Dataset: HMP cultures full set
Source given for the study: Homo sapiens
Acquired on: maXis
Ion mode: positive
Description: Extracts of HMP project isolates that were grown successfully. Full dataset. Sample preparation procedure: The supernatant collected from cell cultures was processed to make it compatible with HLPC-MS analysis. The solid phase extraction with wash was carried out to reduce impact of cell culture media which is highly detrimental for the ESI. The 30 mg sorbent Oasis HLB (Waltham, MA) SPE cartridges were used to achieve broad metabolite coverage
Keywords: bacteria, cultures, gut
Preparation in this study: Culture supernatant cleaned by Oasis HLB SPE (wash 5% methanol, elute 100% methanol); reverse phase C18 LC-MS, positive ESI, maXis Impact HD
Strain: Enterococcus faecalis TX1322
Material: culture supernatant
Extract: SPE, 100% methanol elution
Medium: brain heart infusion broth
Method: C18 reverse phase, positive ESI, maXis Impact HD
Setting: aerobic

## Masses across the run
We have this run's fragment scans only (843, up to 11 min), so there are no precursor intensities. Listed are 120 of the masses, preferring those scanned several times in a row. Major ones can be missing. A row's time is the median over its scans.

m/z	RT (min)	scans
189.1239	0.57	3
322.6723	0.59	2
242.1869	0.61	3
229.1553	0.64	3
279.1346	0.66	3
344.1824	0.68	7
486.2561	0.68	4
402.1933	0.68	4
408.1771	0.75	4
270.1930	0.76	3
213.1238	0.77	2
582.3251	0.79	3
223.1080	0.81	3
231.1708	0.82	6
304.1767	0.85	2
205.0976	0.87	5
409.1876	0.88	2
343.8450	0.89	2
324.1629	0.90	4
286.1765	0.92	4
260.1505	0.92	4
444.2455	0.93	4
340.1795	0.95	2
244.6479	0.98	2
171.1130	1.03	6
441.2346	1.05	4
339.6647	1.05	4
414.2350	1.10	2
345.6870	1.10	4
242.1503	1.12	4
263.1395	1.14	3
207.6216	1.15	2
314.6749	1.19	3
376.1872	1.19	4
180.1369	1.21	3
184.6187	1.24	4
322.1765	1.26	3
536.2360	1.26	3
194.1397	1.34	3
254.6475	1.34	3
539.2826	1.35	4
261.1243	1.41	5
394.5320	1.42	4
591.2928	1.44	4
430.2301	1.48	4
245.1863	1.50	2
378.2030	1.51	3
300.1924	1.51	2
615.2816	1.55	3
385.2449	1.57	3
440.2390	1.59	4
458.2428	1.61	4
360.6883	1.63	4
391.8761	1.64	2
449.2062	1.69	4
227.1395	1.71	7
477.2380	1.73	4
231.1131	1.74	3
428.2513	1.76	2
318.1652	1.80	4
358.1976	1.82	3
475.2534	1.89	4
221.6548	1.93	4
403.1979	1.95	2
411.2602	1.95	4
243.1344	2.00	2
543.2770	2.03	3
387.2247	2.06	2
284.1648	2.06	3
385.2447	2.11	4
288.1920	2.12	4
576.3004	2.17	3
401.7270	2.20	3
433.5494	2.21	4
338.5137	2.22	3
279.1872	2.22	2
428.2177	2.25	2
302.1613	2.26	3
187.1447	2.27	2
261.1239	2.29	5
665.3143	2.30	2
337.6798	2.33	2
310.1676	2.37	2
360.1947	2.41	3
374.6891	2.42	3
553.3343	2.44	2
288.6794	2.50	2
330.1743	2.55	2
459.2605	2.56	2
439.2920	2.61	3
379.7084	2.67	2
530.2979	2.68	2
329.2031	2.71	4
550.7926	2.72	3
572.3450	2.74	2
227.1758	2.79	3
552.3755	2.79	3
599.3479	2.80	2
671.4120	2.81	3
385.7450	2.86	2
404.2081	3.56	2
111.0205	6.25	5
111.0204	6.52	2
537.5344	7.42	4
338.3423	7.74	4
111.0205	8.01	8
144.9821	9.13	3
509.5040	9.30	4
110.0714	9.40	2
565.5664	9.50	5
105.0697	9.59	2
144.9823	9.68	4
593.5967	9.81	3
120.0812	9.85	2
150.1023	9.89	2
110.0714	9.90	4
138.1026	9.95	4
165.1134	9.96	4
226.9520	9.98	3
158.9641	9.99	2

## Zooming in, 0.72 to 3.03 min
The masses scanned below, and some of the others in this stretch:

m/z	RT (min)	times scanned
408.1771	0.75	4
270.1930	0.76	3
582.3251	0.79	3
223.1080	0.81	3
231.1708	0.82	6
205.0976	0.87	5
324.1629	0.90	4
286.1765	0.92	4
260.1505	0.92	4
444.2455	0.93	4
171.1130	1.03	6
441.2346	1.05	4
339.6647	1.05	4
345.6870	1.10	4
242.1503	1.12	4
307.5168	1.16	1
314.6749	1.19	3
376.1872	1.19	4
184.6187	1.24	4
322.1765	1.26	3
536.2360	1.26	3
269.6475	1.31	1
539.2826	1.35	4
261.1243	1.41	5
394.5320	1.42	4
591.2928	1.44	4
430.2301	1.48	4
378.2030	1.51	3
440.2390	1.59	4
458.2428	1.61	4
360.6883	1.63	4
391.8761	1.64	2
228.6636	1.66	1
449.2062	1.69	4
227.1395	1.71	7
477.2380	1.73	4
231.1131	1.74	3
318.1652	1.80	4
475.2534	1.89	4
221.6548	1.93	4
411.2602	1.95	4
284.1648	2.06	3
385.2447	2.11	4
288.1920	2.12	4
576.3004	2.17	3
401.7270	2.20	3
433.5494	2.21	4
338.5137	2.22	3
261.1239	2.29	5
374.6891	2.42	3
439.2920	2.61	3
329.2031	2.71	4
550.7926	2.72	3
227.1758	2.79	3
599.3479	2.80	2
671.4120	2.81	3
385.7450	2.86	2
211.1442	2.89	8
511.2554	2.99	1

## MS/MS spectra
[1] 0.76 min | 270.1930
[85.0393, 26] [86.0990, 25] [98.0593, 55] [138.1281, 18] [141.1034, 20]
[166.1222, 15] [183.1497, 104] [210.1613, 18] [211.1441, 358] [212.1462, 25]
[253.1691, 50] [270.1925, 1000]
Ion C12H24N5O2+, likely [M+H]+ of C12H23N5O2; structure open. Class: Carboxylic acids and derivatives.
Peak assignments: 85.0393 = C3H5N2O+ loss of C9H19N3O; 98.0593 = C5H8NO+ loss of C7H16N4O; 138.1281 = C9H16N+ loss of C3H8N4O2; 166.1222 = C10H16NO+ loss of C2H8N4O; 183.1497 = C10H19N2O+ loss of C2H5N3O; 211.1441 = C11H19N2O2+ loss of CH5N3; 270.1925 = C12H24N5O2+ precursor
Candidates for C12H23N5O2 [M+H]+, with the chance of each: 0.44 cyclo(L-Leu-Arg), CC(C)CC1NC(=O)C(CCCNC(=N)N)NC1=O; 0.07 CCC(C)C1NC(=O)C(CCCNC(=N)N)NC1=O (in silico); 0.49 other

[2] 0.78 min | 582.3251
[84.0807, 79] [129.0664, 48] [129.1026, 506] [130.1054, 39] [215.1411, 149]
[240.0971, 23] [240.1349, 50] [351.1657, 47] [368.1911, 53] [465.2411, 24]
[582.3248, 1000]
Ion C26H44N7O8+, likely [M+H]+ of C26H43N7O8; structure open.
Peak assignments: 84.0807 = C5H10N+; 129.0664 = C5H9N2O2+; 129.1026 = C6H13N2O+; 351.1657 = C16H23N4O5+; 368.1911 = C16H26N5O5+; 465.2411 = C21H33N6O6+ loss of C5H11NO2; 582.3248 = C26H44N7O8+ precursor

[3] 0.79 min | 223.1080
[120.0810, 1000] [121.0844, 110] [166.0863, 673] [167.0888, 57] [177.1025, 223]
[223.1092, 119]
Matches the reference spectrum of Glycyl-L-phenylalanine. Formula C11H14N2O3, ion [M+H]+, structure NCC(=O)NC(Cc1ccccc1)C(=O)O.
Peak assignments: 120.0810 = C8H10N+ phenylalanine immonium; 166.0863 = C9H12NO2+ (*NC(Cc1ccccc1)C(=O)O); 177.1025 = C10H13N2O+ loss of CH2O2; 223.1092 = C11H15N2O3+ precursor

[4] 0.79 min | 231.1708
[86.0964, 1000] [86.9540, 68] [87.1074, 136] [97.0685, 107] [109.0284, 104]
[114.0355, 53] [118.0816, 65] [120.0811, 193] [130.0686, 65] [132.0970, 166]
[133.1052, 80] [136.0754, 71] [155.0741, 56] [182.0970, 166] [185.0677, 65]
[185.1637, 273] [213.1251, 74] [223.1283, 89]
Ion C11H23N2O3+, likely [M+H]+ of C11H22N2O3; structure open.
Peak assignments: 86.0964 = C5H12N+ loss of C6H11NO3; 109.0284 = C6H5O2+; 120.0811 = C8H10N+; 136.0754 = C8H10NO+; 185.1637 = C10H21N2O+ loss of CH2O2
Candidates for C11H22N2O3 [M+H]+, with the chance of each: 0.27 Leucylvaline, CC(C)CC(N)C(=O)NC(C(=O)O)C(C)C; 0.07 Valylleucine, CC(C)CC(NC(=O)C(N)C(C)C)C(=O)O; 0.03 2-(3-isobutylureido)-3-methylpentanoic acid, CCC(C)C(NC(=O)NCC(C)C)C(=O)O; 0.63 other

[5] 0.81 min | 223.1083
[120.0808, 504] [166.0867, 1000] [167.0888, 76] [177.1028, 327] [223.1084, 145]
Putatively Glycyl-L-phenylalanine (C11H14N2O3, [M+H]+): NCC(=O)NC(Cc1ccccc1)C(=O)O.
Peak assignments: 120.0808 = C8H10N+ phenylalanine immonium; 166.0867 = C9H12NO2+ (*NC(Cc1ccccc1)C(=O)O); 177.1028 = C10H13N2O+ loss of CH2O2; 223.1084 = C11H15N2O3+ precursor

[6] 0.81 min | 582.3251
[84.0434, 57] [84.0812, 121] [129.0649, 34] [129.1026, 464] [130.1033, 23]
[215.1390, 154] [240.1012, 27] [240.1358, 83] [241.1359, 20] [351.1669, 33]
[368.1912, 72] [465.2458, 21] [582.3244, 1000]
Ion C26H44N7O8+, likely [M+H]+ of C26H43N7O8; structure open.
Peak assignments: 84.0434 = C4H6NO+; 84.0812 = C5H10N+; 129.0649 = C5H9N2O2+; 129.1026 = C6H13N2O+; 215.1390 = C10H19N2O3+; 240.1012 = C15H14NO2+; 351.1669 = C16H23N4O5+; 368.1912 = C16H26N5O5+; 582.3244 = C26H44N7O8+ precursor

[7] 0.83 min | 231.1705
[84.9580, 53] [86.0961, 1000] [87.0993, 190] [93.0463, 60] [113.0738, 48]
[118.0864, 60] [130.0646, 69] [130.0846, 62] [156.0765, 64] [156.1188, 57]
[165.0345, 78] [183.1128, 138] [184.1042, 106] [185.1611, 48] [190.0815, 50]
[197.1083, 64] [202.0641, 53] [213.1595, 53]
Ion C11H23N2O3+, likely [M+H]+ of C11H22N2O3; structure open. Class: Carboxylic acids and derivatives.
Peak assignments: 86.0961 = C5H12N+ loss of C6H11NO3; 118.0864 = C5H12NO2+ loss of C6H11NO; 183.1128 = C9H15N2O2+; 213.1595 = C11H21N2O2+ loss of H2O
Candidates for C11H22N2O3 [M+H]+, with the chance of each: 0.07 2-[[(2S)-2-amino-4-methylpentanoyl]amino]pentanoic acid, CCCC(NC(=O)C(N)CC(C)C)C(=O)O (in silico); 0.04 Leucylvaline, CC(C)CC(N)C(=O)NC(C(=O)O)C(C)C; 0.89 other

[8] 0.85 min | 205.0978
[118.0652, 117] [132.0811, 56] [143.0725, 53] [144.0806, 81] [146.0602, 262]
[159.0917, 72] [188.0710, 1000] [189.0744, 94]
[M+H]+, C11H12N2O2, c1[nH]c2ccccc2c1CC(N)C(=O)O, Tryptophan [level 2] Ambiguous: O=C(O)CNCc1c[nH]c2ccccc12 fits too.
Peak assignments: 118.0652 = C8H8N+ loss of C3H5NO2; 132.0811 = C9H10N+ loss of C2H3NO2; 144.0806 = C10H10N+ loss of CH3NO2; 146.0602 = C9H8NO+ loss of C2H5NO; 159.0917 = C10H11N2+ loss of CH2O2; 188.0710 = C11H10NO2+ loss of NH3

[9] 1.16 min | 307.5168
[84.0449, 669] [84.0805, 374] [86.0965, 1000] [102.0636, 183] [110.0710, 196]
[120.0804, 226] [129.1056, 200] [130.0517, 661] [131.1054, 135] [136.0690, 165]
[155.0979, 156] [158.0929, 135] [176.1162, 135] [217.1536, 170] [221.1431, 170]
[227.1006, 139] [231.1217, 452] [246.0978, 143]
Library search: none. No confident formula. By mass alone: 86.0965 C5H12N+, 84.0805 C5H10N+, 84.0449 C4H6NO+.

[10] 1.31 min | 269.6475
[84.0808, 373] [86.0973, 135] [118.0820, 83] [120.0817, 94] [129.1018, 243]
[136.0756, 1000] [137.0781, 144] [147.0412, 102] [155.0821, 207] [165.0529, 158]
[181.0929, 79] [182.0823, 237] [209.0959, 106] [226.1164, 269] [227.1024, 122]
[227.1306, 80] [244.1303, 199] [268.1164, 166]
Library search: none. No confident formula.

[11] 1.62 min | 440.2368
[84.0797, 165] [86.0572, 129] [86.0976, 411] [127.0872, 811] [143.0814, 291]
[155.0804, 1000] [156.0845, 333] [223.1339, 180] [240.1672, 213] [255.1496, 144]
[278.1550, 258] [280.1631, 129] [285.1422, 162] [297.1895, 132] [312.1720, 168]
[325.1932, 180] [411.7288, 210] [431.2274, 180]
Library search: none. No confident formula. By mass alone: 127.0872 C6H11N2O+, 84.0797 C5H10N+.

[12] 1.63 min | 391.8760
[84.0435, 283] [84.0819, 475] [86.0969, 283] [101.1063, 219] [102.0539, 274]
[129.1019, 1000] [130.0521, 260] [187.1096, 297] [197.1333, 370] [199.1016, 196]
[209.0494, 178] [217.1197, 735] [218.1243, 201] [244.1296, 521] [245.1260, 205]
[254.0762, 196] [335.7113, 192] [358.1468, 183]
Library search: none. No confident formula. By mass alone: 102.0539 C4H8NO2+, 101.1063 C5H13N2+, 86.0969 C5H12N+.

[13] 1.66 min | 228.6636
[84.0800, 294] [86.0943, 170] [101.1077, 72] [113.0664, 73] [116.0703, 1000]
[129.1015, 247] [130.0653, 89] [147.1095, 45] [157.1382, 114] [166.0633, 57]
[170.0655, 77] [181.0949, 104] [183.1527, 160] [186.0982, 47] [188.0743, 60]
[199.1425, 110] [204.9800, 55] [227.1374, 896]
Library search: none. No confident formula.

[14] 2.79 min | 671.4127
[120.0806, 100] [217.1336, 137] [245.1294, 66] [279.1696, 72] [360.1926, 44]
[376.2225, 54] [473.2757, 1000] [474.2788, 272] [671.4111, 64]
[M+H]+ of C35H54N6O7; a weak lead is CC(C)CC(NC(=O)C(Cc1ccccc1)NC(=O)C1CCCN1C(=O)C1CCCN1C(=O)C(NC(=O)C(N)C(C)C)C(C)C)C(=O)O or something close to it.
Peak assignments: 120.0806 = C8H10N+; 217.1336 = C13H17N2O+; 245.1294 = C14H17N2O2+; 279.1696 = C15H23N2O3+; 376.2225 = C20H30N3O4+; 473.2757 = C25H37N4O5+ loss of C10H18N2O2; 671.4111 = C35H55N6O7+ precursor

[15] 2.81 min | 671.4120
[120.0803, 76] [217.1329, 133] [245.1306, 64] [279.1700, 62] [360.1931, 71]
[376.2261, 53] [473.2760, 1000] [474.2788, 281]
[M+H]+ of C35H54N6O7; a weak lead is CC(C)CC(NC(=O)C(Cc1ccccc1)NC(=O)C1CCCN1C(=O)C1CCCN1C(=O)C(NC(=O)C(N)C(C)C)C(C)C)C(=O)O or something close to it. Class: Polypeptides.
Peak assignments: 120.0803 = C8H10N+; 217.1329 = C13H17N2O+; 245.1306 = C19H17+; 279.1700 = C15H23N2O3+; 376.2261 = C25H30NO2+; 473.2760 = C25H37N4O5+ loss of C10H18N2O2

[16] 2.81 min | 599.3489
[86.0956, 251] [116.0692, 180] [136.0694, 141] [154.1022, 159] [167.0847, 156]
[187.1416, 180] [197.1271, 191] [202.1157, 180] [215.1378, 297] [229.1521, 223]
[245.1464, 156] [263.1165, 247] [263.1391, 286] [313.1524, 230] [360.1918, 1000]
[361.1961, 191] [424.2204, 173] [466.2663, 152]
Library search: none. No confident formula. By mass alone: 116.0692 C5H10NO2+, 86.0956 C5H12N+.

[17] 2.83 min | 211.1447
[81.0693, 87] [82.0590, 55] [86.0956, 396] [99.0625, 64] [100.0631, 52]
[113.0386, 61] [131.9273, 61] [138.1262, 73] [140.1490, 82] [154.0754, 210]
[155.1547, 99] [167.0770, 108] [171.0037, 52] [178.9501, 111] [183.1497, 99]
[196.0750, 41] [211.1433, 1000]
Ion C11H19N2O2+, likely [M+H]+ of C11H18N2O2; structure open.
Peak assignments: 81.0693 = C6H9+ loss of C5H10N2O2; 86.0956 = C5H12N+ loss of C6H7NO2; 113.0386 = C9H5+; 138.1262 = C9H16N+ loss of C2H3NO2; 155.1547 = C9H19N2+ loss of C2O2; 183.1497 = C10H19N2O+ loss of CO; 211.1433 = C11H19N2O2+ precursor
Candidates for C11H18N2O2 [M+H]+, with the chance of each: 0.19 Cyclo(proline-leucine), CC(C)CC1NC(=O)C2CCCN2C1=O; 0.81 other

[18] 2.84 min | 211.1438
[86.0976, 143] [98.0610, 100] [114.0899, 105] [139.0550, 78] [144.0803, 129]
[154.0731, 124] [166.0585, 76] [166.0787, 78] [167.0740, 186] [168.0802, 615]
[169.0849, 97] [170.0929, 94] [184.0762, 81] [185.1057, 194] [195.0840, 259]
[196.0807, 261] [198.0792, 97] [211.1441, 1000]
Ion formula probably C11H19N2O2+. Some main peaks are unassigned, so the spectrum may be mixed.

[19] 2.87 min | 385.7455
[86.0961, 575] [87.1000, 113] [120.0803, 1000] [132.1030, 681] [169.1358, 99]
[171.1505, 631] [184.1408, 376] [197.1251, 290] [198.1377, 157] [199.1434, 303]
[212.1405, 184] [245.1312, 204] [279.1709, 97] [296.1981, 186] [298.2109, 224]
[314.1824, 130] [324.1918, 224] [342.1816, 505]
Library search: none. No confident formula. By mass alone: 120.0803 C8H10N+, 86.0961 C5H12N+.

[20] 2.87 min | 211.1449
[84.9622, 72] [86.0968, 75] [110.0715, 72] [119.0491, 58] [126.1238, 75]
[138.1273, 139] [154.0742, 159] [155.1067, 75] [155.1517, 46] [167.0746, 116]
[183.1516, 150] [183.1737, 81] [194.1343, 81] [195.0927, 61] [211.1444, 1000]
[M+H]+ of C11H18N2O2; a weak lead is Cyclo(proline-leucine), CC(C)CC1NC(=O)C2CCCN2C1=O or something close to it.

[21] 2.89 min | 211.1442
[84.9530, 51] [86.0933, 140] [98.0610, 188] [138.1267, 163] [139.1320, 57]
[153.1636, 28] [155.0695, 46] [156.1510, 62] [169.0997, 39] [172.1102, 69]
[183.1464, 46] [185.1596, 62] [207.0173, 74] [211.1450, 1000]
Ion C11H19N2O2+, likely [M+H]+ of C11H18N2O2; structure open.

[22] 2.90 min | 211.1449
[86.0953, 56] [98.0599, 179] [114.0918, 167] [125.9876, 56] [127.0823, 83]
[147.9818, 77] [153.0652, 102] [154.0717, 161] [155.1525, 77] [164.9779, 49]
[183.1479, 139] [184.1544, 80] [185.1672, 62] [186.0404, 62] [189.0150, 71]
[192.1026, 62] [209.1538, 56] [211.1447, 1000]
[M+H]+ of C11H18N2O2: Cyclo(proline-leucine), CC(C)CC1NC(=O)C2CCCN2C1=O, or an isomer much like it.

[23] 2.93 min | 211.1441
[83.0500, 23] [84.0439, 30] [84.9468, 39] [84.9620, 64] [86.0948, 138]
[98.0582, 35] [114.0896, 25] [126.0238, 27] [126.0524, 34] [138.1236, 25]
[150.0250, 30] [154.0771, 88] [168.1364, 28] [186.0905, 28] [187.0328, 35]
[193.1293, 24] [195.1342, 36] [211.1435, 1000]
Ion C11H19N2O2+, likely [M+H]+ of C11H18N2O2; structure open.

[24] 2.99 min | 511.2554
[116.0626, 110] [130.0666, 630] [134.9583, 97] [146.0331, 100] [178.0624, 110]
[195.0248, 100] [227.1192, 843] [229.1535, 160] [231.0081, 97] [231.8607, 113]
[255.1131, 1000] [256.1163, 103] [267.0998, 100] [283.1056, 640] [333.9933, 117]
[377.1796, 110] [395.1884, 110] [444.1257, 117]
Ion C27H35N4O6+, likely [M+H]+ of C27H34N4O6; structure open. A better scan would help confirm this.
Peak assignments: 116.0626 = C9H8+•; 178.0624 = C10H10O3+•; 229.1535 = C11H21N2O3+; 255.1131 = C15H15N2O2+; 267.0998 = C17H15O3+; 283.1056 = C16H15N2O3+; 377.1796 = C18H25N4O5+ loss of C9H10O

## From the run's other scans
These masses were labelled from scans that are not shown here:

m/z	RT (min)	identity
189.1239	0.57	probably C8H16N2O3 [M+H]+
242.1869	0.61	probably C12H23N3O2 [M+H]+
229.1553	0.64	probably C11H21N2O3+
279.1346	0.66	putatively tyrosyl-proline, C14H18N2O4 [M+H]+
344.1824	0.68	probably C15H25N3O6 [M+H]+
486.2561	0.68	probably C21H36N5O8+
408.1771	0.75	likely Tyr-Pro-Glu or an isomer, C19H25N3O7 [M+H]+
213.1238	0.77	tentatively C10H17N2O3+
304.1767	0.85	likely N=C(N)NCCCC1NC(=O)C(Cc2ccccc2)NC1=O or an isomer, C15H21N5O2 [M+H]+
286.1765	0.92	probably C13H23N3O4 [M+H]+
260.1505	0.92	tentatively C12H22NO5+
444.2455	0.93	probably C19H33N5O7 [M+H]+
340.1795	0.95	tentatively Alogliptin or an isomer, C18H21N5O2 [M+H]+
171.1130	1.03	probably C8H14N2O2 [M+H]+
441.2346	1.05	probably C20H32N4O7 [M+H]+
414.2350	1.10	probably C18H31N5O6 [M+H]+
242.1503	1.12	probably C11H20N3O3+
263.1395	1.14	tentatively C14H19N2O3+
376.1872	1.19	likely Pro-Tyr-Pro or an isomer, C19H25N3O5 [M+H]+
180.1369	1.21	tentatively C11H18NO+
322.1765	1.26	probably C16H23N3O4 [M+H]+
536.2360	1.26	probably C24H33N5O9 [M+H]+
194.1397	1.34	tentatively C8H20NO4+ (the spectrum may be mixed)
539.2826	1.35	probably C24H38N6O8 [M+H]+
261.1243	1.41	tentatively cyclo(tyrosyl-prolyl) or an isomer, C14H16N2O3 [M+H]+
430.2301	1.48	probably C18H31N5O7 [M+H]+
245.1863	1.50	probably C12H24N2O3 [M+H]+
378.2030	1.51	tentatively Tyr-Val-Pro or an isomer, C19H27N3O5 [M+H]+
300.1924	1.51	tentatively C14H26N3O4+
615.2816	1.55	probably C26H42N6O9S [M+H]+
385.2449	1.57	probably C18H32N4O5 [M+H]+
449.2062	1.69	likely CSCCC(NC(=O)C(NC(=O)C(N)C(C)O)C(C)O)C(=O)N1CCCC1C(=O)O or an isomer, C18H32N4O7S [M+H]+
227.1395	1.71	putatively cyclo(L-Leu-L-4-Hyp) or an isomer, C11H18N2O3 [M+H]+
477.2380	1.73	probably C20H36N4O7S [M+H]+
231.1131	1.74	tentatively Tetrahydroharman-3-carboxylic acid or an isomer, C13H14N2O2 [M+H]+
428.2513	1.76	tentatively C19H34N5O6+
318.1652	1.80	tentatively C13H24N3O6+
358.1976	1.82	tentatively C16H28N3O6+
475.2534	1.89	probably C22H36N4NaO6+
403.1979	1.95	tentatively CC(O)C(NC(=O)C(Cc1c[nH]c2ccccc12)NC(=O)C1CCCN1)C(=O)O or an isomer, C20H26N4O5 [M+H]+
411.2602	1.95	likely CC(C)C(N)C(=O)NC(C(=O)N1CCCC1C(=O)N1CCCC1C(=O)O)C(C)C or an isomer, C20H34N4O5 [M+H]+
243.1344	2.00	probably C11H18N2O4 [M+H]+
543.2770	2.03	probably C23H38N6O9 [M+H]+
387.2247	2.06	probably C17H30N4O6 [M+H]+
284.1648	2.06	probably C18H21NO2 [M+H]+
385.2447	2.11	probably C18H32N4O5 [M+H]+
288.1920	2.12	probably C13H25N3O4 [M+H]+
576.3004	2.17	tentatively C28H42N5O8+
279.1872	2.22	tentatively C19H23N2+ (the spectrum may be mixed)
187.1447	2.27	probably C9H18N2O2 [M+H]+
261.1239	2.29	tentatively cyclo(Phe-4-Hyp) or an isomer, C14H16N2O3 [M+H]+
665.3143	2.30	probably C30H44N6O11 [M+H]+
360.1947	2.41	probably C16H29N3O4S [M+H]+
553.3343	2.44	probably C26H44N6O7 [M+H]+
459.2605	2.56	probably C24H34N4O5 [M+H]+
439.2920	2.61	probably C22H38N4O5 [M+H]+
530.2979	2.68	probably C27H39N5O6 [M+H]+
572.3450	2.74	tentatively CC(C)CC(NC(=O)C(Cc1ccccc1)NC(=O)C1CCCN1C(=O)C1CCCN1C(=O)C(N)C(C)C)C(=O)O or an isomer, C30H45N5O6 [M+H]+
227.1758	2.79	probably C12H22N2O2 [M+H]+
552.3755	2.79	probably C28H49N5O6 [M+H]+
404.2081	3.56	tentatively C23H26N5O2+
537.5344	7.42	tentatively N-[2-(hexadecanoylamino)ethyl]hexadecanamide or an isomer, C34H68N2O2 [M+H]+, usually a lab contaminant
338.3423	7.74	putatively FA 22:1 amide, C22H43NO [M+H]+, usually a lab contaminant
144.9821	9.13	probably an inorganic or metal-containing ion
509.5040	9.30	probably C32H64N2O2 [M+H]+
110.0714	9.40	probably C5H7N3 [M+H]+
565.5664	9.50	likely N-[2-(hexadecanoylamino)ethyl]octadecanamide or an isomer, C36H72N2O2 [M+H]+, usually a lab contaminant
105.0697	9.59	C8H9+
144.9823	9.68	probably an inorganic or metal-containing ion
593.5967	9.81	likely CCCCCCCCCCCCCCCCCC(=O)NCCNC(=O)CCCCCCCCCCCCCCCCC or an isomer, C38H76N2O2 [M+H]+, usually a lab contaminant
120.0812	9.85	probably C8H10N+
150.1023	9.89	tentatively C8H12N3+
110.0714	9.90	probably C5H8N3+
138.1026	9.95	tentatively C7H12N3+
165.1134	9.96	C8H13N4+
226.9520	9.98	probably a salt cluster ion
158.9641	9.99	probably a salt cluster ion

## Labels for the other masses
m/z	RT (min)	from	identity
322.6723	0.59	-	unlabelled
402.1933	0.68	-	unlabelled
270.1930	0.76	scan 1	probably C12H23N5O2 [M+H]+
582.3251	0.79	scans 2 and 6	probably C26H43N7O8 [M+H]+
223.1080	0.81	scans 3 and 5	putatively Glycyl-L-phenylalanine, C11H14N2O3 [M+H]+
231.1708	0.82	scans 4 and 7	probably C11H22N2O3 [M+H]+
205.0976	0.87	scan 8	putatively Tryptophan or an isomer, C11H12N2O2 [M+H]+
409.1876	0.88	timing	probably [2M+H]+ of the molecule that gives 205.0976 (putatively Tryptophan or an isomer)
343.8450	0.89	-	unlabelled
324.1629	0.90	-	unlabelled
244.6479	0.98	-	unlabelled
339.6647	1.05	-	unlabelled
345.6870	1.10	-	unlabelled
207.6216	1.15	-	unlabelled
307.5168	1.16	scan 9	unlabelled
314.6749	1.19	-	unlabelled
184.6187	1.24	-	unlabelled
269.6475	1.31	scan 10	unlabelled
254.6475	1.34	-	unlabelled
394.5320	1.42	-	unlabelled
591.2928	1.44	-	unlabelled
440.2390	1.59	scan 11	unlabelled
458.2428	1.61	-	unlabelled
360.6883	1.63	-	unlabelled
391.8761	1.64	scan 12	unlabelled
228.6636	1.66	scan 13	unlabelled
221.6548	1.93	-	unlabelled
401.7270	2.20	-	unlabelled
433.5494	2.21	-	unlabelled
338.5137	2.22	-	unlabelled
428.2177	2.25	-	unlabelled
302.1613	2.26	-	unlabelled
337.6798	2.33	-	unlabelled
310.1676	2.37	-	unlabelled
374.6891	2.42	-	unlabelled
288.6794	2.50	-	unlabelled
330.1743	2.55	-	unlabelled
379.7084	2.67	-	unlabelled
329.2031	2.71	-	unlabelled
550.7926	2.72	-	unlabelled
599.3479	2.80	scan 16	unlabelled
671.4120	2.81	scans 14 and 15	tentatively CC(C)CC(NC(=O)C(Cc1ccccc1)NC(=O)C1CCCN1C(=O)C1CCCN1C(=O)C(NC(=O)C(N)C(C)C)C(C)C)C(=O)O or an isomer, C35H54N6O7 [M+H]+
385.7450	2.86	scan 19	unlabelled
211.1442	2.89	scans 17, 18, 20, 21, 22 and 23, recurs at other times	likely Cyclo(proline-leucine) or an isomer, C11H18N2O2 [M+H]+ (perhaps background, or a peak's tail)
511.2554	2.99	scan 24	probably C27H34N4O6 [M+H]+
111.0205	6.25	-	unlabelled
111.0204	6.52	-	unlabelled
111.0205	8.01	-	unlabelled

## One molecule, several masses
- At 0.87 min, 2 masses probably come from one molecule, putatively Tryptophan or an isomer (C11H12N2O2): 205.0976 [M+H]+ and 409.1876 [2M+H]+.